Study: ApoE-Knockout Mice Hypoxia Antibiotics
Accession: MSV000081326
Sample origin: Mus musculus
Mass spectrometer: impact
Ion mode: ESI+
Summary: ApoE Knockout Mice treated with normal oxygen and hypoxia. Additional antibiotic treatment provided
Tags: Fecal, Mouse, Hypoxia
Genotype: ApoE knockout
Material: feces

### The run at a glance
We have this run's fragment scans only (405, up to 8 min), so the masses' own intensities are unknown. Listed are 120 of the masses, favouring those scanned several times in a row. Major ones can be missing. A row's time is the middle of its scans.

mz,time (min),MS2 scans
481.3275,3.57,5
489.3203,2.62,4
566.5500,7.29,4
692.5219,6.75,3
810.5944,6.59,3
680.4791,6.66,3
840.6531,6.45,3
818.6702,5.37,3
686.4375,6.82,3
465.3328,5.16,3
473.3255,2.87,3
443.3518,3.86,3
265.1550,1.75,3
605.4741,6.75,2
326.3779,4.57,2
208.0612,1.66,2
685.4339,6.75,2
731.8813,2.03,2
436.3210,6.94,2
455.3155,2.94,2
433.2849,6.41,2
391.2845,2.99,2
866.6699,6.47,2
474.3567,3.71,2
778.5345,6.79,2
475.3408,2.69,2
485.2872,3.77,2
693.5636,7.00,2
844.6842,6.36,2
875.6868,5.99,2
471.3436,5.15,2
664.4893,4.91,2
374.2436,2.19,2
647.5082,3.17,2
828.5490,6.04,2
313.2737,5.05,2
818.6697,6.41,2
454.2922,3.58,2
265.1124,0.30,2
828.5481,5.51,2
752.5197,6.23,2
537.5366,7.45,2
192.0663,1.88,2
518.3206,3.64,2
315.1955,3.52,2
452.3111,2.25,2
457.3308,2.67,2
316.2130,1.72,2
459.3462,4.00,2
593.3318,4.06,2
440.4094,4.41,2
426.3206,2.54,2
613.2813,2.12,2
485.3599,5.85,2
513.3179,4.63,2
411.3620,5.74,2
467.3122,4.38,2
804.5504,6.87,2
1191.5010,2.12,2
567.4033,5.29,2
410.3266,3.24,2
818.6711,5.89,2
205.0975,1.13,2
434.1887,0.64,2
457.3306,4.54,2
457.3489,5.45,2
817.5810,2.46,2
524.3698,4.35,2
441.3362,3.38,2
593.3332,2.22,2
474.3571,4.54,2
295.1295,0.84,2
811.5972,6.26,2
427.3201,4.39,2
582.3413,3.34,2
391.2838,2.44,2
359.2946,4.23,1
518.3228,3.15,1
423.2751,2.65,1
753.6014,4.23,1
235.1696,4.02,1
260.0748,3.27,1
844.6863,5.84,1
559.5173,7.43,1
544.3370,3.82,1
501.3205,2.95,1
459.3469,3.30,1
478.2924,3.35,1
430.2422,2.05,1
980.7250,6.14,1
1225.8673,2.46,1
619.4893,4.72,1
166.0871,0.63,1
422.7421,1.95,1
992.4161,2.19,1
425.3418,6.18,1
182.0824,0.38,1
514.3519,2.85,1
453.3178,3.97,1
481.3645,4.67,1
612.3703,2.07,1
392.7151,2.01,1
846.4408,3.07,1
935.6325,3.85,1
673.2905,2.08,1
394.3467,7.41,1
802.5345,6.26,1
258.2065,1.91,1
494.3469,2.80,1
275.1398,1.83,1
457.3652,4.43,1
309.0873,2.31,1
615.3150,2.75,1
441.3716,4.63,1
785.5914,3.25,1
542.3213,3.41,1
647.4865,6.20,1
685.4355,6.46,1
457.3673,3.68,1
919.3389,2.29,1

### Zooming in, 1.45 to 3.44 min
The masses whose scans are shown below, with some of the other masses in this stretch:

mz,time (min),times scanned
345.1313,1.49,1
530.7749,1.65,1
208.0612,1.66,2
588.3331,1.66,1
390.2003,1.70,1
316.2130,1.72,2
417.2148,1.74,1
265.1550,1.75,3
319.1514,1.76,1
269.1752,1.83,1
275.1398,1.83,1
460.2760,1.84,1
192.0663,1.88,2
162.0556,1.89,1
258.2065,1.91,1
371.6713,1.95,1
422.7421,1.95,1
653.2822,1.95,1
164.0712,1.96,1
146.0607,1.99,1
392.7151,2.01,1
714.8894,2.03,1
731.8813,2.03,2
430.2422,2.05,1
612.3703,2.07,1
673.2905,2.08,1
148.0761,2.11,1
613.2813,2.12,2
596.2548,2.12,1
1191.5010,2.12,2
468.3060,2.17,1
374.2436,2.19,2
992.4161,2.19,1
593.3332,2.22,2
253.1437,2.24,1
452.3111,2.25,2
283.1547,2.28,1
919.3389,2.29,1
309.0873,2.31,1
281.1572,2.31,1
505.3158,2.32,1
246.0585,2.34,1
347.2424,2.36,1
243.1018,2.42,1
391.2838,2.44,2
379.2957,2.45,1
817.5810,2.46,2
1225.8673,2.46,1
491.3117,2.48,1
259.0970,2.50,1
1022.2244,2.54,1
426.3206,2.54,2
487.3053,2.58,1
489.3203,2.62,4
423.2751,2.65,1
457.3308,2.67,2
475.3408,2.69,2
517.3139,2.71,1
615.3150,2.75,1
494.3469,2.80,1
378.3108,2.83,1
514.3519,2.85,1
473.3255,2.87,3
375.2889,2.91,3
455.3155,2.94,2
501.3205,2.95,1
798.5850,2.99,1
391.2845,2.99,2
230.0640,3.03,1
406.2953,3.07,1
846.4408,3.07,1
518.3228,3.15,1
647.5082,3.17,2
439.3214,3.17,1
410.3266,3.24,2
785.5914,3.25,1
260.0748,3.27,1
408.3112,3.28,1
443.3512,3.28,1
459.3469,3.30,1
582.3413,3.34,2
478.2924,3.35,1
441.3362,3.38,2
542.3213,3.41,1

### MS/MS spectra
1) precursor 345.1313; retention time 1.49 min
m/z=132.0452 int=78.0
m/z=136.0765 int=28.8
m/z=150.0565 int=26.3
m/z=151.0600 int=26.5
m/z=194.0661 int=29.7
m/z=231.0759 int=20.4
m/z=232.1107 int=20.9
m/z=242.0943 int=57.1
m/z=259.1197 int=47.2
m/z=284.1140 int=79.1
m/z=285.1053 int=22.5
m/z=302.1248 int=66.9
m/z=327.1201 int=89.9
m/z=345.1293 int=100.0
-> Neutral losses: H2O to 327.1201, HNCO to 302.1248. Small ions: 136.0765 C8H10NO+. Often a marker: 136.0765 (tyrosine immonium); isomers are possible.

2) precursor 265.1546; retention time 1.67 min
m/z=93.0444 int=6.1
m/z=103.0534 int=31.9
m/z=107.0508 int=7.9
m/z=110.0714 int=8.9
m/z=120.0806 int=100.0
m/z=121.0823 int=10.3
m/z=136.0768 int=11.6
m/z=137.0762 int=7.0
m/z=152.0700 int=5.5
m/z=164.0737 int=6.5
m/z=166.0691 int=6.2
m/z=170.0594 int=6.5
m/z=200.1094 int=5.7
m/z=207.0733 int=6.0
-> C14H21N2O3+; most likely C14H20N2O3 as [M+H]+. No structure assigned. Class: Carboxylic acids and derivatives.
Peak assignments:
93.0444 = C5H5N2+
103.0534 = C8H7+
120.0806 = C8H10N+
136.0768 = C8H10NO+
152.0700 = C8H10NO2+
170.0594 = C11H8NO+

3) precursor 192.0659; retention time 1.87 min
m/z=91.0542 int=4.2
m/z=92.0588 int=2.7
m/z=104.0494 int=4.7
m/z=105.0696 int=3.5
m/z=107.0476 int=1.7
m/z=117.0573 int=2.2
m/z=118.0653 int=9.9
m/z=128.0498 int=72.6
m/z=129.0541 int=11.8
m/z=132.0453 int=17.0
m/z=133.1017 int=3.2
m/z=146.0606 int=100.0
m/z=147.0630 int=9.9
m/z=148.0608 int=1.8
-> [M+H]+ of C10H9NO3. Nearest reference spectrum (2-oxo-2,3-dihydro-1H-indol-3-yl)acetic acid, O=C(O)CC1C(O)=Nc2ccccc21; the fit is partial, so an isomer is as likely. The isomer 2-oxo-1,2,3,4-tetrahydroquinoline-4-carboxylic acid (O=C1CC(C(=O)O)c2ccccc2N1) fits about as well. Class: Organoheterocyclic compounds / Indoles and derivatives.
Peak assignments:
91.0542 = C7H7+
104.0494 = C7H6N+ loss of C3H4O3
118.0653 = C8H8N+ loss of C2H2O3
128.0498 = C9H6N+ loss of CH2O2 + H2O
132.0453 = C8H6NO+ loss of C2H4O2
146.0606 = C9H8NO+ loss of CH2O2

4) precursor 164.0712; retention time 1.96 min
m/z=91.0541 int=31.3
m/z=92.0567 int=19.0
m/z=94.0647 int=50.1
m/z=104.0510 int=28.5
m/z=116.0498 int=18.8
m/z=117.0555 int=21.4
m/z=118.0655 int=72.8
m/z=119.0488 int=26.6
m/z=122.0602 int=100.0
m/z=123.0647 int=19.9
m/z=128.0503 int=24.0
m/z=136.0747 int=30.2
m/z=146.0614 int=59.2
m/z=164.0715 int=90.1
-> Composition C9H10NO2+; not identified further.
Peak assignments:
91.0541 = C7H7+ loss of C2H3NO2
94.0647 = C6H8N+ loss of C3H2O2
116.0498 = C8H6N+ loss of CH4O2
118.0655 = C8H8N+ loss of CH2O2
119.0488 = C8H7O+ loss of CH3NO
122.0602 = C7H8NO+ loss of C2H2O
128.0503 = C9H6N+ loss of 2 H2O
136.0747 = C8H10NO+ loss of CO
146.0614 = C9H8NO+ loss of H2O
164.0715 = C9H10NO2+ (precursor)

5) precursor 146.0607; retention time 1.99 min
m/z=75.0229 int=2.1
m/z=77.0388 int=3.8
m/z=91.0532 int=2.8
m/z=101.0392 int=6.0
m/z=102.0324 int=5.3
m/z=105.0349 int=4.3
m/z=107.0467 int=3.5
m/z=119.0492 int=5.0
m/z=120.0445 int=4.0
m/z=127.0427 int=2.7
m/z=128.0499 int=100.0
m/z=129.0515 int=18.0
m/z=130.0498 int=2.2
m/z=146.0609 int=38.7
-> Composition C9H8NO+; not identified further. Class: Isoquinolines and derivatives.
Peak assignments:
101.0392 = C8H5+ loss of CH3NO
119.0492 = C8H7O+ loss of HCN
120.0445 = C7H6NO+ loss of C2H2
128.0499 = C9H6N+ loss of H2O
146.0609 = C9H8NO+ (precursor)

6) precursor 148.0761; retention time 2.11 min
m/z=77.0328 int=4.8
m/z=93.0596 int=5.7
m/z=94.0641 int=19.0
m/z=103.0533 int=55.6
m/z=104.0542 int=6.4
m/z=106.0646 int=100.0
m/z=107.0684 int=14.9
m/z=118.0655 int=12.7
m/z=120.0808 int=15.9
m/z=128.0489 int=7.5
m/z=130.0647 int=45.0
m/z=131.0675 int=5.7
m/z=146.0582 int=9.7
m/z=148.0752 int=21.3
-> Composition C9H10NO+; not identified further.
Peak assignments:
94.0641 = C6H8N+ loss of C3H2O
103.0533 = C8H7+ loss of CH3NO
106.0646 = C7H8N+ loss of C2H2O
118.0655 = C8H8N+ loss of CH2O
120.0808 = C8H10N+ loss of CO
130.0647 = C9H8N+ loss of H2O
148.0752 = C9H10NO+ (precursor)

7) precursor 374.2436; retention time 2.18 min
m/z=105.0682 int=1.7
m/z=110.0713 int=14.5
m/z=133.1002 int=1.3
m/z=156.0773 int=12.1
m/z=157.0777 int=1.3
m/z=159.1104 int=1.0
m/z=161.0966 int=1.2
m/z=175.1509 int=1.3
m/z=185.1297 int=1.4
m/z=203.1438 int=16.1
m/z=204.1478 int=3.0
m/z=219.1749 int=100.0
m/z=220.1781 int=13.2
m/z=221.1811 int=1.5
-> C21H32N3O3+; most likely C21H31N3O3 as [M+H]+. No structure assigned. Class: Carboxylic acids and derivatives.
Peak assignments:
110.0713 = C5H8N3+
156.0773 = C6H10N3O2+
203.1438 = C14H19O+
219.1749 = C15H23O+
Ranked candidates for C21H31N3O3 [M+H]+:
CC(C)(C)c1cc(CNC(Cc2cnc[nH]2)C(=O)O)cc(C(C)(C)C)c1O (in silico), p=20%
something else, p=80%

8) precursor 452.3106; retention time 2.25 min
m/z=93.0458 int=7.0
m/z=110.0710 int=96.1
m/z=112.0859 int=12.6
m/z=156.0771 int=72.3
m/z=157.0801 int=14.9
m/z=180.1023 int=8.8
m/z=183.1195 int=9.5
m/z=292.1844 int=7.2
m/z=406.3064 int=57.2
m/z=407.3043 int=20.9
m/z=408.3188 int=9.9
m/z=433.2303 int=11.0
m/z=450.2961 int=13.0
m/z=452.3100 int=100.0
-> C24H42N3O5+; most likely C24H41N3O5 as [M+H]+. No structure assigned. Class: Carboxylic acids and derivatives.
Peak assignments:
93.0458 = C5H5N2+
110.0710 = C5H8N3+
112.0859 = C5H10N3+
156.0771 = C6H10N3O2+
180.1023 = C10H14NO2+
406.3064 = C23H40N3O3+ loss of CH2O2
452.3100 = C24H42N3O5+ (precursor)
Ranked candidates for C24H41N3O5 [M+H]+:
O=C(O)CCCCCCCCCCCCCCCCC(=O)NC(Cc1cnc[nH]1)C(=O)O (in silico), p=12%
O=C(CCCCCCCC1OC1CCCCCCCCO)NC(Cc1cnc[nH]1)C(=O)O (in silico), p=4%
something else, p=84%

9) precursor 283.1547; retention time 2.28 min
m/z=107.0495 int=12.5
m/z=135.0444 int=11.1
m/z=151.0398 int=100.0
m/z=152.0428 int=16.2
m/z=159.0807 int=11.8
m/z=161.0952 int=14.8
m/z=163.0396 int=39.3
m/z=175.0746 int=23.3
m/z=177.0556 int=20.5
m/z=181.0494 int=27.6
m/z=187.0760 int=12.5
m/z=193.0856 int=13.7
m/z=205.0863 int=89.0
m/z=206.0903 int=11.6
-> C15H23O5+; most likely C15H22O5 as [M+H]+. No structure assigned.
Peak assignments:
107.0495 = C7H7O+
135.0444 = C8H7O2+
151.0398 = C8H7O3+
161.0952 = C11H13O+
181.0494 = C9H9O4+
187.0760 = C12H11O2+
193.0856 = C11H13O3+ loss of C4H10O2
205.0863 = C12H13O3+

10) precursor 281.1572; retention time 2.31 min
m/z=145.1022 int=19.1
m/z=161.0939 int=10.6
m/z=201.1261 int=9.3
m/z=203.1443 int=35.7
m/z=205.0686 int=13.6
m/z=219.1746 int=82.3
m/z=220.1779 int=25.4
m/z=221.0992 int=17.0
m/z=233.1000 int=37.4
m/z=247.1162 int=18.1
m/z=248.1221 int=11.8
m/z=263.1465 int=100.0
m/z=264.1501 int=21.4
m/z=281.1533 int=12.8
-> Best ion formula, uncertain: C16H25O2S+.
Peak assignments:
145.1022 = C11H13+
203.1443 = C14H19O+ loss of C2H6OS
219.1746 = C15H23O+ loss of CH2OS
221.0992 = C13H17OS+ loss of C3H8O
233.1000 = C14H17OS+
247.1162 = C15H19OS+
248.1221 = C15H20OS+•
263.1465 = C16H23OS+ loss of H2O

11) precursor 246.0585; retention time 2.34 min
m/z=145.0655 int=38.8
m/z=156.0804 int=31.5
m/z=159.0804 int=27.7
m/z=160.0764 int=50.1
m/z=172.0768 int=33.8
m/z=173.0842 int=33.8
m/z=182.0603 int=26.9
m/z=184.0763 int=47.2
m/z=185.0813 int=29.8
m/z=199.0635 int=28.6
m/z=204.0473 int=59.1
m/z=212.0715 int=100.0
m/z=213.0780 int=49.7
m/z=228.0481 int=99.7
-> Level 4: C13H12NO2S+.
Peak assignments:
145.0655 = C10H9O+
156.0804 = C11H10N+ loss of C2H2O2S
159.0804 = C11H11O+ loss of C2HNOS
160.0764 = C10H10NO+ loss of C3H2OS
172.0768 = C11H10NO+ loss of C2H2OS
173.0842 = C11H11NO+•
182.0603 = C12H8NO+ loss of CH4OS
184.0763 = C12H10NO+ loss of CH2OS
199.0635 = C12H9NO2+•
204.0473 = C11H10NOS+ loss of C2H2O
212.0715 = C13H10NO2+ loss of H2S
213.0780 = C13H11NO2+•
228.0481 = C13H10NOS+ loss of H2O

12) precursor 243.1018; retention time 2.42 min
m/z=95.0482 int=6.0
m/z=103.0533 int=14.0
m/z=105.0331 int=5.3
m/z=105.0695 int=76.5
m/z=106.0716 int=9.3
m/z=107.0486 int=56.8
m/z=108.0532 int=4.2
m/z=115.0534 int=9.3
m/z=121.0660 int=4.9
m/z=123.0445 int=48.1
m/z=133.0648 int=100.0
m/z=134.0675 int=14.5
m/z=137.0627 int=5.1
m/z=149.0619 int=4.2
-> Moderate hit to Equol, Oc1ccc(C2COc3cc(O)ccc3C2)cc1; C15H14O3 as [M+H]+. The formula is firmer than the structure. Belongs to Phenylpropanoids and polyketides / Isoflavonoids.
Peak assignments:
103.0533 = C8H7+
105.0695 = C8H9+
107.0486 = C7H7O+
115.0534 = C9H7+
121.0660 = C8H9O+
123.0445 = C7H7O2+
133.0648 = C9H9O+

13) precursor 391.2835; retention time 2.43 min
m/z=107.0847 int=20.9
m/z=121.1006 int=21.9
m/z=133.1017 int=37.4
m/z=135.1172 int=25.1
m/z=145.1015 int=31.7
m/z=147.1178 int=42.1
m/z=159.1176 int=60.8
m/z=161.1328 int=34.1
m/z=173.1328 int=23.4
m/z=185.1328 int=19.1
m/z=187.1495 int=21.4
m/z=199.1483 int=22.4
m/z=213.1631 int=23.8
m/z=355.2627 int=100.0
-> C24H39O4+; most likely C24H38O4 as [M+H]+. No structure assigned. Class: Steroids and steroid derivatives.
Peak assignments:
107.0847 = C8H11+
121.1006 = C9H13+
133.1017 = C10H13+
135.1172 = C10H15+
145.1015 = C11H13+
147.1178 = C11H15+
159.1176 = C12H15+
161.1328 = C12H17+
173.1328 = C13H17+
185.1328 = C14H17+
187.1495 = C14H19+
199.1483 = C15H19+
213.1631 = C16H21+
355.2627 = C24H35O2+ loss of 2 H2O
Ranked candidates:
CC(CCC(=O)O)C1CCC2C3CC(=O)C4CC(O)CCC4(C)C3CCC12C as [M+H]+, p=16%
3beta,7beta-Dihydroxychol-5-en-24-oic Acid, CC(CCC(=O)O)C1CCC2C3C(O)C=C4CC(O)CCC4(C)C3CCC12C as [M+H]+, p=6%
Muricholic acid, CC(CCC(=O)O)C1CCC2C3C(O)C(O)C4CC(O)CCC4(C)C3CCC12C as [M+H-H2O]+, p=4%
12alpha-hydroxy-3-oxo-5beta-cholan-24-oate, CC(CCC(=O)O)C1CCC2C3CCC4CC(=O)CCC4(C)C3CC(O)C12C as [M+H]+, p=4%
something else, p=70%

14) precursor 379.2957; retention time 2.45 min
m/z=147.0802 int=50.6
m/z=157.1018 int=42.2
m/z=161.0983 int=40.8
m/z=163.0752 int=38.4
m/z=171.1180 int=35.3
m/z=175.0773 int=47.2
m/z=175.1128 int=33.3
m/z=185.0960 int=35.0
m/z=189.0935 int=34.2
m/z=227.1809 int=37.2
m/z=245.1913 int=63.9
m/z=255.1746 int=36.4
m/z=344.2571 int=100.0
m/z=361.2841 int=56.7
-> Best ion formula, uncertain: C22H39N2O3+.
Peak assignments:
147.0802 = C10H11O+
157.1018 = C12H13+
163.0752 = C10H11O2+
171.1180 = C13H15+
175.1128 = C12H15O+
185.0960 = C13H13O+
245.1913 = C17H25O+
344.2571 = C22H34NO2+ loss of H2O + NH3
361.2841 = C22H37N2O2+ loss of H2O

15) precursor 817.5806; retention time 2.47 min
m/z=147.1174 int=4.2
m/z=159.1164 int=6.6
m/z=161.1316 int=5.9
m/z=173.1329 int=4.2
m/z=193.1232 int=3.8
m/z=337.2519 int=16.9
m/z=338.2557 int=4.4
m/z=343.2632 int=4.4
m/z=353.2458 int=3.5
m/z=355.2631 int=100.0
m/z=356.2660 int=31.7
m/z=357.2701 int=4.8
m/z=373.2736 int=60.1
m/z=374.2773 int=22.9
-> Composition C48H81O10+; not identified further. Class: Steroids and steroid derivatives.
Peak assignments:
147.1174 = C11H15+
159.1164 = C12H15+
161.1316 = C12H17+
173.1329 = C13H17+
337.2519 = C24H33O+
343.2632 = C23H35O2+
355.2631 = C24H35O2+
373.2736 = C24H37O3+

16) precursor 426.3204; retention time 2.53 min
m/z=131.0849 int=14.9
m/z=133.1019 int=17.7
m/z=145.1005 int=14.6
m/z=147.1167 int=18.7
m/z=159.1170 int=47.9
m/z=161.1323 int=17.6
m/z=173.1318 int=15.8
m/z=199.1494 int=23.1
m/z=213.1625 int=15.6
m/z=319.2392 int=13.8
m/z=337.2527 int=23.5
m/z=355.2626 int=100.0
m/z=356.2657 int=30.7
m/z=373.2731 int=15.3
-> [M+NH4]+ of C24H40O5, probably Muricholic acid, CC(CCC(=O)O)C1CCC2C3C(O)C(O)C4CC(O)CCC4(C)C3CCC12C. Class: Steroids and steroid derivatives.
Peak assignments:
131.0849 = C10H11+
133.1019 = C10H13+
145.1005 = C11H13+
147.1167 = C11H15+
159.1170 = C12H15+
161.1323 = C12H17+
173.1318 = C13H17+
199.1494 = C15H19+
337.2527 = C24H33O+
355.2626 = C24H35O2+
373.2731 = C24H37O3+ loss of 2 H2O + NH3
Ranked candidates for C24H40O5 [M+NH4]+:
Muricholic acid, CC(CCC(=O)O)C1CCC2C3C(O)C(O)C4CC(O)CCC4(C)C3CCC12C, p=71%
CC(CCC(=O)O)C1CCC2C3C(O)CC4CC(O)CCC4(C)C3C(O)CC12C, p=5%
something else, p=24%

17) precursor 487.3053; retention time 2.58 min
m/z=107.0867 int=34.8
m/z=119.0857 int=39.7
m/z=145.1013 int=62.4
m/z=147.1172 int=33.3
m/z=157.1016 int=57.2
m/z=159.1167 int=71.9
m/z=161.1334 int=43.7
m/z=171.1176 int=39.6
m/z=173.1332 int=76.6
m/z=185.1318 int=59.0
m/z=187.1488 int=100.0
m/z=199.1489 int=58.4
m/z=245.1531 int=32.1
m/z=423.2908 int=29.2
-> Composition C29H43O6+; not identified further.
Peak assignments:
107.0867 = C8H11+
119.0857 = C9H11+
145.1013 = C11H13+
147.1172 = C11H15+
157.1016 = C12H13+
159.1167 = C12H15+
161.1334 = C12H17+
171.1176 = C13H15+
173.1332 = C13H17+
185.1318 = C14H17+
187.1488 = C14H19+
199.1489 = C15H19+
245.1531 = C16H21O2+
423.2908 = C28H39O3+ loss of CH2O2 + H2O

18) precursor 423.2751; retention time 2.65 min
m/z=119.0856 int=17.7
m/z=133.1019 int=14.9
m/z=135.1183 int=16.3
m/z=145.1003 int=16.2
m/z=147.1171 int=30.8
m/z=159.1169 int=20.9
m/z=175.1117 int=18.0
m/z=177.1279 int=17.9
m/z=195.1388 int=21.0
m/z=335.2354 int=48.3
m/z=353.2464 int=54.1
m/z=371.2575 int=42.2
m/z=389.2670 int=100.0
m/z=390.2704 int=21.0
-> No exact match. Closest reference: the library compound, CC(CCC(=O)O)C1CCC2C3C(=O)C(O)C4CC(O)CCC4(C)C3CCC12C ([M+H]+ 407.2792), shifted by +15.9949 (+O). Likely C24H38O6, observed as [M+H]+. Most simply an extra oxygen (hydroxylated or oxidized form), position undetermined. The formula is firmer than the structure.
Peak assignments:
119.0856 = C9H11+
133.1019 = C10H13+
145.1003 = C11H13+
147.1171 = C11H15+
159.1169 = C12H15+
175.1117 = C12H15O+
177.1279 = C12H17O+
195.1388 = C12H19O2+

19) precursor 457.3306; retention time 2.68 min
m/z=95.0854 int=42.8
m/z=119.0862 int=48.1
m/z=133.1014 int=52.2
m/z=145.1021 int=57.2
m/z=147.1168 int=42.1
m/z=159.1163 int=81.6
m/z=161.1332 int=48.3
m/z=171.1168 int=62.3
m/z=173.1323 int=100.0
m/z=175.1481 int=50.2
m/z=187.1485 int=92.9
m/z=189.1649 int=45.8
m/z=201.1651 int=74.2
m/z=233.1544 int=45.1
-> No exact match. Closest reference: Platanic acid, CC(=O)C1CCC2(C(=O)O)CCC3(C)C(CCC4C5(C)CCC(O)C(C)(C)C5CCC43C)C12 ([M+H]+ 459.3469), shifted by -2.0157 (-H2). Likely C29H44O4, observed as [M+H]+. The formula is firmer than the structure.
Peak assignments:
95.0854 = C7H11+
119.0862 = C9H11+
133.1014 = C10H13+
145.1021 = C11H13+
147.1168 = C11H15+
159.1163 = C12H15+
161.1332 = C12H17+
171.1168 = C13H15+
173.1323 = C13H17+
175.1481 = C13H19+
187.1485 = C14H19+
189.1649 = C14H21+
201.1651 = C15H21+
233.1544 = C15H21O2+

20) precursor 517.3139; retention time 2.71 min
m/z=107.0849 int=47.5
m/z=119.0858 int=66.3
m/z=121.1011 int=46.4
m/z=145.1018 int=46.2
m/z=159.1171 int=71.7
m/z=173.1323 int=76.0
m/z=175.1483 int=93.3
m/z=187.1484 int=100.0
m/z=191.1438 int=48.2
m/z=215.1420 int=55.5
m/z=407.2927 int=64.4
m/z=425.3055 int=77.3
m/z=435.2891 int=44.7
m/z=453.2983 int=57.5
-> C30H45O7+; most likely C30H44O7 as [M+H]+. No structure assigned. Class: Prenol lipids.
Peak assignments:
107.0849 = C8H11+
119.0858 = C9H11+
121.1011 = C9H13+
145.1018 = C11H13+
159.1171 = C12H15+
173.1323 = C13H17+
175.1483 = C13H19+
187.1484 = C14H19+
191.1438 = C13H19O+
215.1420 = C15H19O+
407.2927 = C28H39O2+
425.3055 = C28H41O3+ loss of C2H4O4
435.2891 = C29H39O3+
453.2983 = C29H41O4+ loss of CH2O2 + H2O

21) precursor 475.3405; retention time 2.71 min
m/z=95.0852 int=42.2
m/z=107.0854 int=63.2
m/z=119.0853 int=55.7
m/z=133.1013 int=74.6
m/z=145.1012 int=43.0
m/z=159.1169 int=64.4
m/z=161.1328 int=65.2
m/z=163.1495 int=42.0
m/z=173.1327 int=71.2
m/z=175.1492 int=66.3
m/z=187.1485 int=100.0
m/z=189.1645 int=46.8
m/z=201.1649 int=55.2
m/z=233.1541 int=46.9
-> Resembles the [M+H]+ spectrum of ilexgeninA (CC1CCC2(C(=O)O)CCC3(C)C(=CCC4C5(C)CCC(O)C(C)(C(=O)O)C5CCC43C)C2C1(C)O, m/z 503.3367); the precursor differs by -CO. Formula C29H46O5, [M+H]+. The link is tentative.
Peak assignments:
95.0852 = C7H11+
107.0854 = C8H11+
119.0853 = C9H11+
133.1013 = C10H13+
145.1012 = C11H13+
159.1169 = C12H15+
161.1328 = C12H17+
163.1495 = C12H19+
173.1327 = C13H17+
175.1492 = C13H19+
187.1485 = C14H19+
189.1645 = C14H21+
201.1649 = C15H21+

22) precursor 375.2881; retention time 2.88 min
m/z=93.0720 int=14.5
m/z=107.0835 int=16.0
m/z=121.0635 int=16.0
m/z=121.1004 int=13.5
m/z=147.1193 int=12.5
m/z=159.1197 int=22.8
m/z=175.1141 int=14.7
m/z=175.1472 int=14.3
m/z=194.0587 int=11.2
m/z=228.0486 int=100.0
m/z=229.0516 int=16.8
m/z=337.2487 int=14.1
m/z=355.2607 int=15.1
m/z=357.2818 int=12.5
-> Best ion formula, uncertain: C24H39O3+. Some main peaks are unassigned, so the spectrum may be mixed.

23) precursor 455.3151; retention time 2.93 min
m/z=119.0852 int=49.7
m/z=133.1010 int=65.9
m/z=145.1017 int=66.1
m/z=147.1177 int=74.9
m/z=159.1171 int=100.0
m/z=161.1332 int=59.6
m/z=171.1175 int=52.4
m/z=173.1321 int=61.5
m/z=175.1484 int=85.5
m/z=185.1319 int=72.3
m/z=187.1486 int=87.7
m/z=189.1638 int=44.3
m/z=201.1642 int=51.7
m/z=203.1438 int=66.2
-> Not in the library, but it fragments like Machaerogenin (CC1(CO)CC2C3=CCC4C5(C)CCC(O)C(C)(C)C5CCC4(C)C3(C)CCC23CC1OC3=O) offset by -16.0313 = -CH4. So [M+H]+ of C29H42O4. Treat the relationship as a lead only.
Peak assignments:
119.0852 = C9H11+
133.1010 = C10H13+
145.1017 = C11H13+
147.1177 = C11H15+
159.1171 = C12H15+
161.1332 = C12H17+
171.1175 = C13H15+
173.1321 = C13H17+
175.1484 = C13H19+
185.1319 = C14H17+
187.1486 = C14H19+
189.1638 = C14H21+
201.1642 = C15H21+

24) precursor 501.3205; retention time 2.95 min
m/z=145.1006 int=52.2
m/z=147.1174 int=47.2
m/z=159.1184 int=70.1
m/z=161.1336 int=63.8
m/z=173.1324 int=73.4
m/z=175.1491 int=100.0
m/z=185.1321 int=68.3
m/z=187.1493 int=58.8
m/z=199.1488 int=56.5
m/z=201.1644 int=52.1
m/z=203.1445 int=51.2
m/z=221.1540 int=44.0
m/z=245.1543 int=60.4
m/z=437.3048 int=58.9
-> Composition C30H45O6+; not identified further.
Peak assignments:
145.1006 = C11H13+
147.1174 = C11H15+
161.1336 = C12H17+
173.1324 = C13H17+
175.1491 = C13H19+
185.1321 = C14H17+
187.1493 = C14H19+
199.1488 = C15H19+
201.1644 = C15H21+
203.1445 = C14H19O+
221.1540 = C14H21O2+
245.1543 = C16H21O2+
437.3048 = C29H41O3+ loss of CH2O2 + H2O

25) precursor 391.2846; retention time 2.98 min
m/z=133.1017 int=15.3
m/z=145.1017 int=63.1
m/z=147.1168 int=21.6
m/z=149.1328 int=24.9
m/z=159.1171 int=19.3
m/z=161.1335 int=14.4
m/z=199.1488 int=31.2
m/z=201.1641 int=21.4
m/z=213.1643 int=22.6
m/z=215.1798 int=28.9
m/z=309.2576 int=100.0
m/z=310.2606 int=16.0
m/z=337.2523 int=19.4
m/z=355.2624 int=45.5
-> Level 2: 12-Ketolithocholic acid | C24H38O4 | [M+H]+ | CC(CCC(=O)O)C1CCC2C3CCC4CC(O)CCC4(C)C3CC(=O)C12C. Belongs to Steroids and steroid derivatives.
Peak assignments:
133.1017 = C10H13+
145.1017 = C11H13+
147.1168 = C11H15+
149.1328 = C11H17+
159.1171 = C12H15+
161.1335 = C12H17+
199.1488 = C15H19+
201.1641 = C15H21+
213.1643 = C16H21+
215.1798 = C16H23+
309.2576 = C23H33+
337.2523 = C24H33O+ loss of 3 H2O
355.2624 = C24H35O2+ loss of 2 H2O

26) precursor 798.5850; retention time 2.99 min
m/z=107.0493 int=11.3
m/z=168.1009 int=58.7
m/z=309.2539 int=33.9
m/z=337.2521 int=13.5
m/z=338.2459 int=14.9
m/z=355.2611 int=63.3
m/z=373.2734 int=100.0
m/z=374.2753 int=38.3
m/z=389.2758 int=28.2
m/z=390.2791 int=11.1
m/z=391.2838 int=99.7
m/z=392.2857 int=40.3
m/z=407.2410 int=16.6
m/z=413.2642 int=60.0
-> Appears at about the same time as scan 25, and the two masses fit one molecule, C24H38O4, as [M+H]+ there and [2M+NH4]+ here. So this ion is probably C48H80NO8+.
Peak assignments:
107.0493 = C7H7O+
337.2521 = C24H33O+
355.2611 = C24H35O2+
373.2734 = C24H37O3+
391.2838 = C24H39O4+
407.2410 = C23H35O6+

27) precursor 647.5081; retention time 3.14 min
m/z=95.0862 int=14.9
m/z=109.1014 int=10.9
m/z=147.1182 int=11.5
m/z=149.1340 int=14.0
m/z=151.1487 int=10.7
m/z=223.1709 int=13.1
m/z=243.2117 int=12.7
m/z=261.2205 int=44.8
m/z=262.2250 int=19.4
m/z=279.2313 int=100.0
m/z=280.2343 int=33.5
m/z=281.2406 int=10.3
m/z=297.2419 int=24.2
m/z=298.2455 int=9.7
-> Best ion formula, uncertain: C36H71O9+.
Peak assignments:
95.0862 = C7H11+
109.1014 = C8H13+
147.1182 = C11H15+
151.1487 = C11H19+
223.1709 = C14H23O2+
243.2117 = C18H27+
261.2205 = C18H29O+
279.2313 = C18H31O2+
297.2419 = C18H33O3+

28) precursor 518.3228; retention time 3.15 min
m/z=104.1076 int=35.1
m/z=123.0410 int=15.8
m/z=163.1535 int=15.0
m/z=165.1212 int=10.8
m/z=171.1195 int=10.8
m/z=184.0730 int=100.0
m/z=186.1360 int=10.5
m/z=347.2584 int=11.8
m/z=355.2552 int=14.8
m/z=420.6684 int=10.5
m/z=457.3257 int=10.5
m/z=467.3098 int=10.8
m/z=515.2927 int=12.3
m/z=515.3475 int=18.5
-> Fragments are those of a lysophosphatidylcholine. Mass fits LPC 18:3, C26H48NO7P, as [M+H]+. The chain is known only by its carbons and double bonds.
Peak assignments:
104.1076 = C5H14NO+
184.0730 = C5H15NO4P+
347.2584 = C22H35O3+

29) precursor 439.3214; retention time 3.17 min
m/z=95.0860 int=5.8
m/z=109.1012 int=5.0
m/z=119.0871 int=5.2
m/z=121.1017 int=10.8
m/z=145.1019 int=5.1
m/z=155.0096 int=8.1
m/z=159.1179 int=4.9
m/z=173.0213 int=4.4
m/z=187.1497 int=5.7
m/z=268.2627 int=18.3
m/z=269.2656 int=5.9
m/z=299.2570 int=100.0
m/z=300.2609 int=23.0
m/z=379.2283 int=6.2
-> Best ion formula, uncertain: C29H43O3+. This ion alone may not settle the call.
Peak assignments:
95.0860 = C7H11+
109.1012 = C8H13+
121.1017 = C9H13+
145.1019 = C11H13+
159.1179 = C12H15+
187.1497 = C14H19+
299.2570 = C18H35O3+

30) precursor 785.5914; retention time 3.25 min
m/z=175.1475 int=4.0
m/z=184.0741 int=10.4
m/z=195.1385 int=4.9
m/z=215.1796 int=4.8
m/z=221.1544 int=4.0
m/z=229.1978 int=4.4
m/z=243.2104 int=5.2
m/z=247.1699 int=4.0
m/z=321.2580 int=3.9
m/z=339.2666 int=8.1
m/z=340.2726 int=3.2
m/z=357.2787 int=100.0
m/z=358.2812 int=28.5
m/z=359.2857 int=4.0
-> Composition C48H81O8+; not identified further. Class: Steroids and steroid derivatives.
Peak assignments:
195.1385 = C12H19O2+
215.1796 = C16H23+
243.2104 = C18H27+
339.2666 = C24H35O+
357.2787 = C24H37O2+

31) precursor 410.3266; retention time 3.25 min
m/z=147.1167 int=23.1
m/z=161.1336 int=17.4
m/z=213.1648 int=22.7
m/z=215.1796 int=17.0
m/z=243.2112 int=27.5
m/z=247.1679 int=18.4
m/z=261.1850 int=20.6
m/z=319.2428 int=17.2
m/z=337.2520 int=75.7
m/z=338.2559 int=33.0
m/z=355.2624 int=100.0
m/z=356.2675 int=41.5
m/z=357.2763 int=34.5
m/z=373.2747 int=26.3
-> Composition C24H44NO4+; not identified further. Some main peaks are unassigned, so the spectrum may be mixed.

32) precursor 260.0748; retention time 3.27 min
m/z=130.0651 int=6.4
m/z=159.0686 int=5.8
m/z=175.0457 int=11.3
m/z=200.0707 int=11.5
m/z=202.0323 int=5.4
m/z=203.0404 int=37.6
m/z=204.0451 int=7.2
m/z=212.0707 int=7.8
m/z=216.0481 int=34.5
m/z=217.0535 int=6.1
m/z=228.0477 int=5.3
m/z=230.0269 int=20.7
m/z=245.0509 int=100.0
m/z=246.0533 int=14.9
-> C14H14NO2S+; most likely C14H13NO2S as [M+H]+. No structure assigned.
Peak assignments:
130.0651 = C9H8N+
175.0457 = C10H9NS+•
200.0707 = C12H10NO2+ loss of C2H4S
202.0323 = C11H8NOS+ loss of C3H6O
203.0404 = C11H9NOS+•
212.0707 = C13H10NO2+ loss of CH4S
216.0481 = C12H10NOS+ loss of C2H4O
228.0477 = C13H10NOS+ loss of CH4O
230.0269 = C12H8NO2S+ loss of C2H6
245.0509 = C13H11NO2S+•

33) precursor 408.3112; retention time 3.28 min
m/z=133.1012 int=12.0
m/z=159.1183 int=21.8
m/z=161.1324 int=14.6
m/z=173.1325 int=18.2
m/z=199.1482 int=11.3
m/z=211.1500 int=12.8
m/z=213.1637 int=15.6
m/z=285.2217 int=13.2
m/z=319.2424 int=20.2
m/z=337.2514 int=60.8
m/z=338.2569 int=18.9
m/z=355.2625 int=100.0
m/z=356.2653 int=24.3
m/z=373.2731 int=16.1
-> [M+NH4]+ of C24H38O4; a weak lead is 7alpha-hydroxy-3-oxo-5beta-cholan-24-oate, CC(CCC(=O)O)C1CCC2C3C(O)CC4CC(=O)CCC4(C)C3CCC12C or something close to it. Class: Steroids and steroid derivatives.
Peak assignments:
133.1012 = C10H13+
159.1183 = C12H15+
161.1324 = C12H17+
173.1325 = C13H17+
199.1482 = C15H19+
211.1500 = C16H19+
213.1637 = C16H21+
319.2424 = C24H31+
337.2514 = C24H33O+
355.2625 = C24H35O2+ loss of 2 H2O + NH3
373.2731 = C24H37O3+ loss of H2O + NH3
Ranked candidates for C24H38O4 [M+NH4]+:
7alpha-hydroxy-3-oxo-5beta-cholan-24-oate, CC(CCC(=O)O)C1CCC2C3C(O)CC4CC(=O)CCC4(C)C3CCC12C, p=39%
12alpha-hydroxy-3-oxo-5beta-cholan-24-oate, CC(CCC(=O)O)C1CCC2C3CCC4CC(=O)CCC4(C)C3CC(O)C12C, p=24%
3beta-Hydroxy-11-oxo-5beta-cholan-24-oic Acid, CC(CCC(=O)O)C1CCC2C3CCC4CC(O)CCC4(C)C3C(=O)CC12C, p=6%
CC(CCC(=O)O)C1CCC2C3CC(=O)C4CC(O)CCC4(C)C3CCC12C, p=5%
something else, p=26%

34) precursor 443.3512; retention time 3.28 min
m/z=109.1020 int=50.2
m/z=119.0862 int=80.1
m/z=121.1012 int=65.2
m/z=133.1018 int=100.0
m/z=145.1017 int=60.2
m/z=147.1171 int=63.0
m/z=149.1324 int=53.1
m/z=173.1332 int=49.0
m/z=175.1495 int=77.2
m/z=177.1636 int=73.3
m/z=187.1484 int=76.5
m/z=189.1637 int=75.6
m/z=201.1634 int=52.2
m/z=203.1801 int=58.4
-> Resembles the [M+H-H2O]+ spectrum of arjunic acid (CC1(C)CCC2(C(=O)O)CCC3(C)C(=CCC4C5(C)CC(O)C(O)C(C)(C)C5CCC43C)C2C1O, m/z 471.3469); the precursor differs by -CO. That gives C29H47O3+. The formula is firmer than the structure.
Peak assignments:
109.1020 = C8H13+
119.0862 = C9H11+
121.1012 = C9H13+
133.1018 = C10H13+
145.1017 = C11H13+
147.1171 = C11H15+
149.1324 = C11H17+
173.1332 = C13H17+
175.1495 = C13H19+
177.1636 = C13H21+
187.1484 = C14H19+
189.1637 = C14H21+
201.1634 = C15H21+
203.1801 = C15H23+

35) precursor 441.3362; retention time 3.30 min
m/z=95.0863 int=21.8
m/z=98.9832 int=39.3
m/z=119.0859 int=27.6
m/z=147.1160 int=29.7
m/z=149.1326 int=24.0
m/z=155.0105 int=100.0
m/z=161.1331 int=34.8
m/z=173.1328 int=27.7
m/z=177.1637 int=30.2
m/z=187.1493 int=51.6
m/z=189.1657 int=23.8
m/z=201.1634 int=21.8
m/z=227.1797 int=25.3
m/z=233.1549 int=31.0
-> Best ion formula, uncertain: C29H45O3+.
Peak assignments:
95.0863 = C7H11+
119.0859 = C9H11+
147.1160 = C11H15+
149.1326 = C11H17+
161.1331 = C12H17+
173.1328 = C13H17+
177.1637 = C13H21+
187.1493 = C14H19+
201.1634 = C15H21+
227.1797 = C17H23+
233.1549 = C15H21O2+

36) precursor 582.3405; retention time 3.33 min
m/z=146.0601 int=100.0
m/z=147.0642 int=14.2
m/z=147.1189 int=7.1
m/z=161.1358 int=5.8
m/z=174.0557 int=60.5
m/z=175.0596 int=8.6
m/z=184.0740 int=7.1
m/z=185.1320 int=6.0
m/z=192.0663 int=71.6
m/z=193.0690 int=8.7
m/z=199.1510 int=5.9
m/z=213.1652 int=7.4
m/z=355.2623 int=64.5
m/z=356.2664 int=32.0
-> C34H48NO7+; most likely C34H47NO7 as [M+H]+. No structure assigned. Class: Steroids and steroid derivatives. A better scan would help confirm this.
Peak assignments:
146.0601 = C9H8NO+
174.0557 = C10H8NO2+
185.1320 = C14H17+
192.0663 = C10H10NO3+
213.1652 = C16H21+
355.2623 = C24H35O2+
Ranked candidates for C34H47NO7 [M+H]+:
CC(CCC(=O)O)C1CCC2C3C(O)CC4CC(OC(=O)CC5C(=O)Nc6ccccc65)CCC4(C)C3CC(O)C12C (in silico), p=13%
something else, p=87%

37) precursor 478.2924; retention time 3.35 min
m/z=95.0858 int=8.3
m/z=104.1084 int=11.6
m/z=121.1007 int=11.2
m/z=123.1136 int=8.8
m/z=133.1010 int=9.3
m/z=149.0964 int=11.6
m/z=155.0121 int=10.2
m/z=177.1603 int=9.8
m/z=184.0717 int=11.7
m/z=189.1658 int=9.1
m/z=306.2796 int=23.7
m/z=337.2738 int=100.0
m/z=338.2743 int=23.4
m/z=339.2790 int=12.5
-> Composition C23H45NO7P+; not identified further. Class: Glycerophospholipids.
Peak assignments:
95.0858 = C7H11+
121.1007 = C9H13+
133.1010 = C10H13+
149.0964 = C10H13O+
306.2796 = C20H36NO+
337.2738 = C21H37O3+

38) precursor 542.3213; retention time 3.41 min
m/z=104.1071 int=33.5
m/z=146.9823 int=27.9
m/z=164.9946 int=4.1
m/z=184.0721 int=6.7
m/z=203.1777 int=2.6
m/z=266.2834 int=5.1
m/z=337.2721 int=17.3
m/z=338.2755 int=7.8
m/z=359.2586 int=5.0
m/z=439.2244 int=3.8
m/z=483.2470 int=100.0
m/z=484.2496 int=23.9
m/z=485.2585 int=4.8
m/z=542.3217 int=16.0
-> C26H50NNaO7P+; most likely C26H50NO7P as [M+Na]+. No structure assigned. Class: Glycerophospholipids.
Peak assignments:
104.1071 = C5H14NO+
146.9823 = C2H5NaO4P+
266.2834 = C18H36N+
483.2470 = C23H41NaO7P+ loss of C3H9N
542.3217 = C26H50NNaO7P+ (precursor)

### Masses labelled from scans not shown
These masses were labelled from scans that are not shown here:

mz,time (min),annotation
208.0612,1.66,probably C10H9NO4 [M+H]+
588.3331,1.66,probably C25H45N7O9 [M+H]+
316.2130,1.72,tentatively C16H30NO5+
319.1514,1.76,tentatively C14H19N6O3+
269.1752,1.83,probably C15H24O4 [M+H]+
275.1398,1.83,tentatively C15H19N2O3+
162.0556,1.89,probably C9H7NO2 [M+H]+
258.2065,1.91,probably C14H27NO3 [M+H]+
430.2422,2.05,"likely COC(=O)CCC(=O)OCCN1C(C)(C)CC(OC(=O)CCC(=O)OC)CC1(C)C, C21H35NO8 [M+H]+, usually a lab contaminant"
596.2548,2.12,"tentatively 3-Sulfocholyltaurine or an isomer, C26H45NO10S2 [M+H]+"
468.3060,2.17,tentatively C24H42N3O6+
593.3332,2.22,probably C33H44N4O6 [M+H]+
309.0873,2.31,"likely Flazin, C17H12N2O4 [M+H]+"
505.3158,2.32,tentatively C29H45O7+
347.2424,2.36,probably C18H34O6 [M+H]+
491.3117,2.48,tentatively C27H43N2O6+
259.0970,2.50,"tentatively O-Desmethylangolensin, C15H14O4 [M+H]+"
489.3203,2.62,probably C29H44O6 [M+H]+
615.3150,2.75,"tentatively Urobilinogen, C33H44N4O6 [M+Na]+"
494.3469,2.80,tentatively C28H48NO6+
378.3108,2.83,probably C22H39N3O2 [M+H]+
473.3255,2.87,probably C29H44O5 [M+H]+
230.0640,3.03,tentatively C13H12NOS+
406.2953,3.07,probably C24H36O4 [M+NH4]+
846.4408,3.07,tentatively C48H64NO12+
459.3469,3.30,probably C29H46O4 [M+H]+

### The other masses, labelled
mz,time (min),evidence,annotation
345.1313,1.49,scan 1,unknown
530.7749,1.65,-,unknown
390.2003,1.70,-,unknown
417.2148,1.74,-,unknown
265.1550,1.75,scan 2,probably C14H20N2O3 [M+H]+
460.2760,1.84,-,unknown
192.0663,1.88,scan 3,"tentatively (2-oxo-2,3-dihydro-1H-indol-3-yl)acetic acid or an isomer, C10H9NO3 [M+H]+"
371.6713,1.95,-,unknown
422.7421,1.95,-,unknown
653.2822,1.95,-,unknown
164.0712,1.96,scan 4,C9H10NO2+
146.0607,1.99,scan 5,C9H8NO+
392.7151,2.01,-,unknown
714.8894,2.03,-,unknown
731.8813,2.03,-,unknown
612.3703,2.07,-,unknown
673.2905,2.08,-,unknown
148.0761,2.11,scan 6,C9H10NO+
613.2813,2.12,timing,probably [M+NH4]+ of the molecule that gives 596.2548 (tentatively 3-Sulfocholyltaurine or an isomer)
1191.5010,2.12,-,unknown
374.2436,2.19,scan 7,probably C21H31N3O3 [M+H]+
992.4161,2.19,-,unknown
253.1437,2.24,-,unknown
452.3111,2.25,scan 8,probably C24H41N3O5 [M+H]+
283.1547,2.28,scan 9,probably C15H22O5 [M+H]+
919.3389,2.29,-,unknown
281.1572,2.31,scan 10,tentatively C16H25O2S+
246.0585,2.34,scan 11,C13H12NO2S+
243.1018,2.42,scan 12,"tentatively Equol or an isomer, C15H14O3 [M+H]+"
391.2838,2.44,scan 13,probably C24H38O4 [M+H]+
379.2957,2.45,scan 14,tentatively C22H39N2O3+
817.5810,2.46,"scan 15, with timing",probably [2M+H]+ of the molecule that gives 426.3206 (likely Muricholic acid)
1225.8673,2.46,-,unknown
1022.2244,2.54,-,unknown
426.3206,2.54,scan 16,"likely Muricholic acid, C24H40O5 [M+NH4]+"
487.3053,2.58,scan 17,C29H43O6+
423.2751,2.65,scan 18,probably C24H38O6 [M+H]+
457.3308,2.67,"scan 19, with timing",probably [M+H-H2O]+ of the molecule that gives 475.3408 (C29H46O5)
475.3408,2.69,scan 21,probably C29H46O5 [M+H]+
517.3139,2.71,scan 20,probably C30H44O7 [M+H]+
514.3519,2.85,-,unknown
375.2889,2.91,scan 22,tentatively C24H39O3+ (the spectrum may be mixed)
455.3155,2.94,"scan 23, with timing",probably [M+H-H2O]+ of the molecule that gives 473.3255 (C29H44O5)
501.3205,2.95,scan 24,C30H45O6+
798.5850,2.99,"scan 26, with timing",probably [2M+NH4]+ of the molecule that gives 391.2845 (putatively 12-Ketolithocholic acid)
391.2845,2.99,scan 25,"putatively 12-Ketolithocholic acid, C24H38O4 [M+H]+"
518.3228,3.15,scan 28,"LPC 18:3, C26H48NO7P [M+H]+"
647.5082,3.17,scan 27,tentatively C36H71O9+
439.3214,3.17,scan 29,tentatively C29H43O3+
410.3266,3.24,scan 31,probably C24H44NO4+ (the spectrum may be mixed)
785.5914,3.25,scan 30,C48H81O8+
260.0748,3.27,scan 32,probably C14H13NO2S [M+H]+
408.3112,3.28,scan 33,"tentatively 7alpha-hydroxy-3-oxo-5beta-cholan-24-oate or an isomer, C24H38O4 [M+NH4]+"
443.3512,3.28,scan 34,C29H47O3+
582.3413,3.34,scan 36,probably C34H47NO7 [M+H]+
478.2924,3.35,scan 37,C23H45NO7P+
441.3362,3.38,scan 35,tentatively C29H45O3+
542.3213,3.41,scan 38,probably C26H50NO7P [M+Na]+

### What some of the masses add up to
- At 2.12 min, 2 masses probably come from one molecule, tentatively 3-Sulfocholyltaurine or an isomer (C26H45NO10S2): 596.2548 [M+H]+ and 613.2813 [M+NH4]+.
- At 2.54 min, 2 masses probably come from one molecule, likely Muricholic acid (C24H40O5): 426.3206 [M+NH4]+ and 817.5810 [2M+H]+.
- At 2.69 min, 2 masses probably come from one molecule, C29H46O5: 475.3408 [M+H]+ and 457.3308 [M+H-H2O]+.
- At 2.87 min, 2 masses probably come from one molecule, C29H44O5: 473.3255 [M+H]+ and 455.3155 [M+H-H2O]+.
- At 2.99 min, 2 masses probably come from one molecule, putatively 12-Ketolithocholic acid (C24H38O4): 391.2845 [M+H]+ and 798.5850 [2M+NH4]+.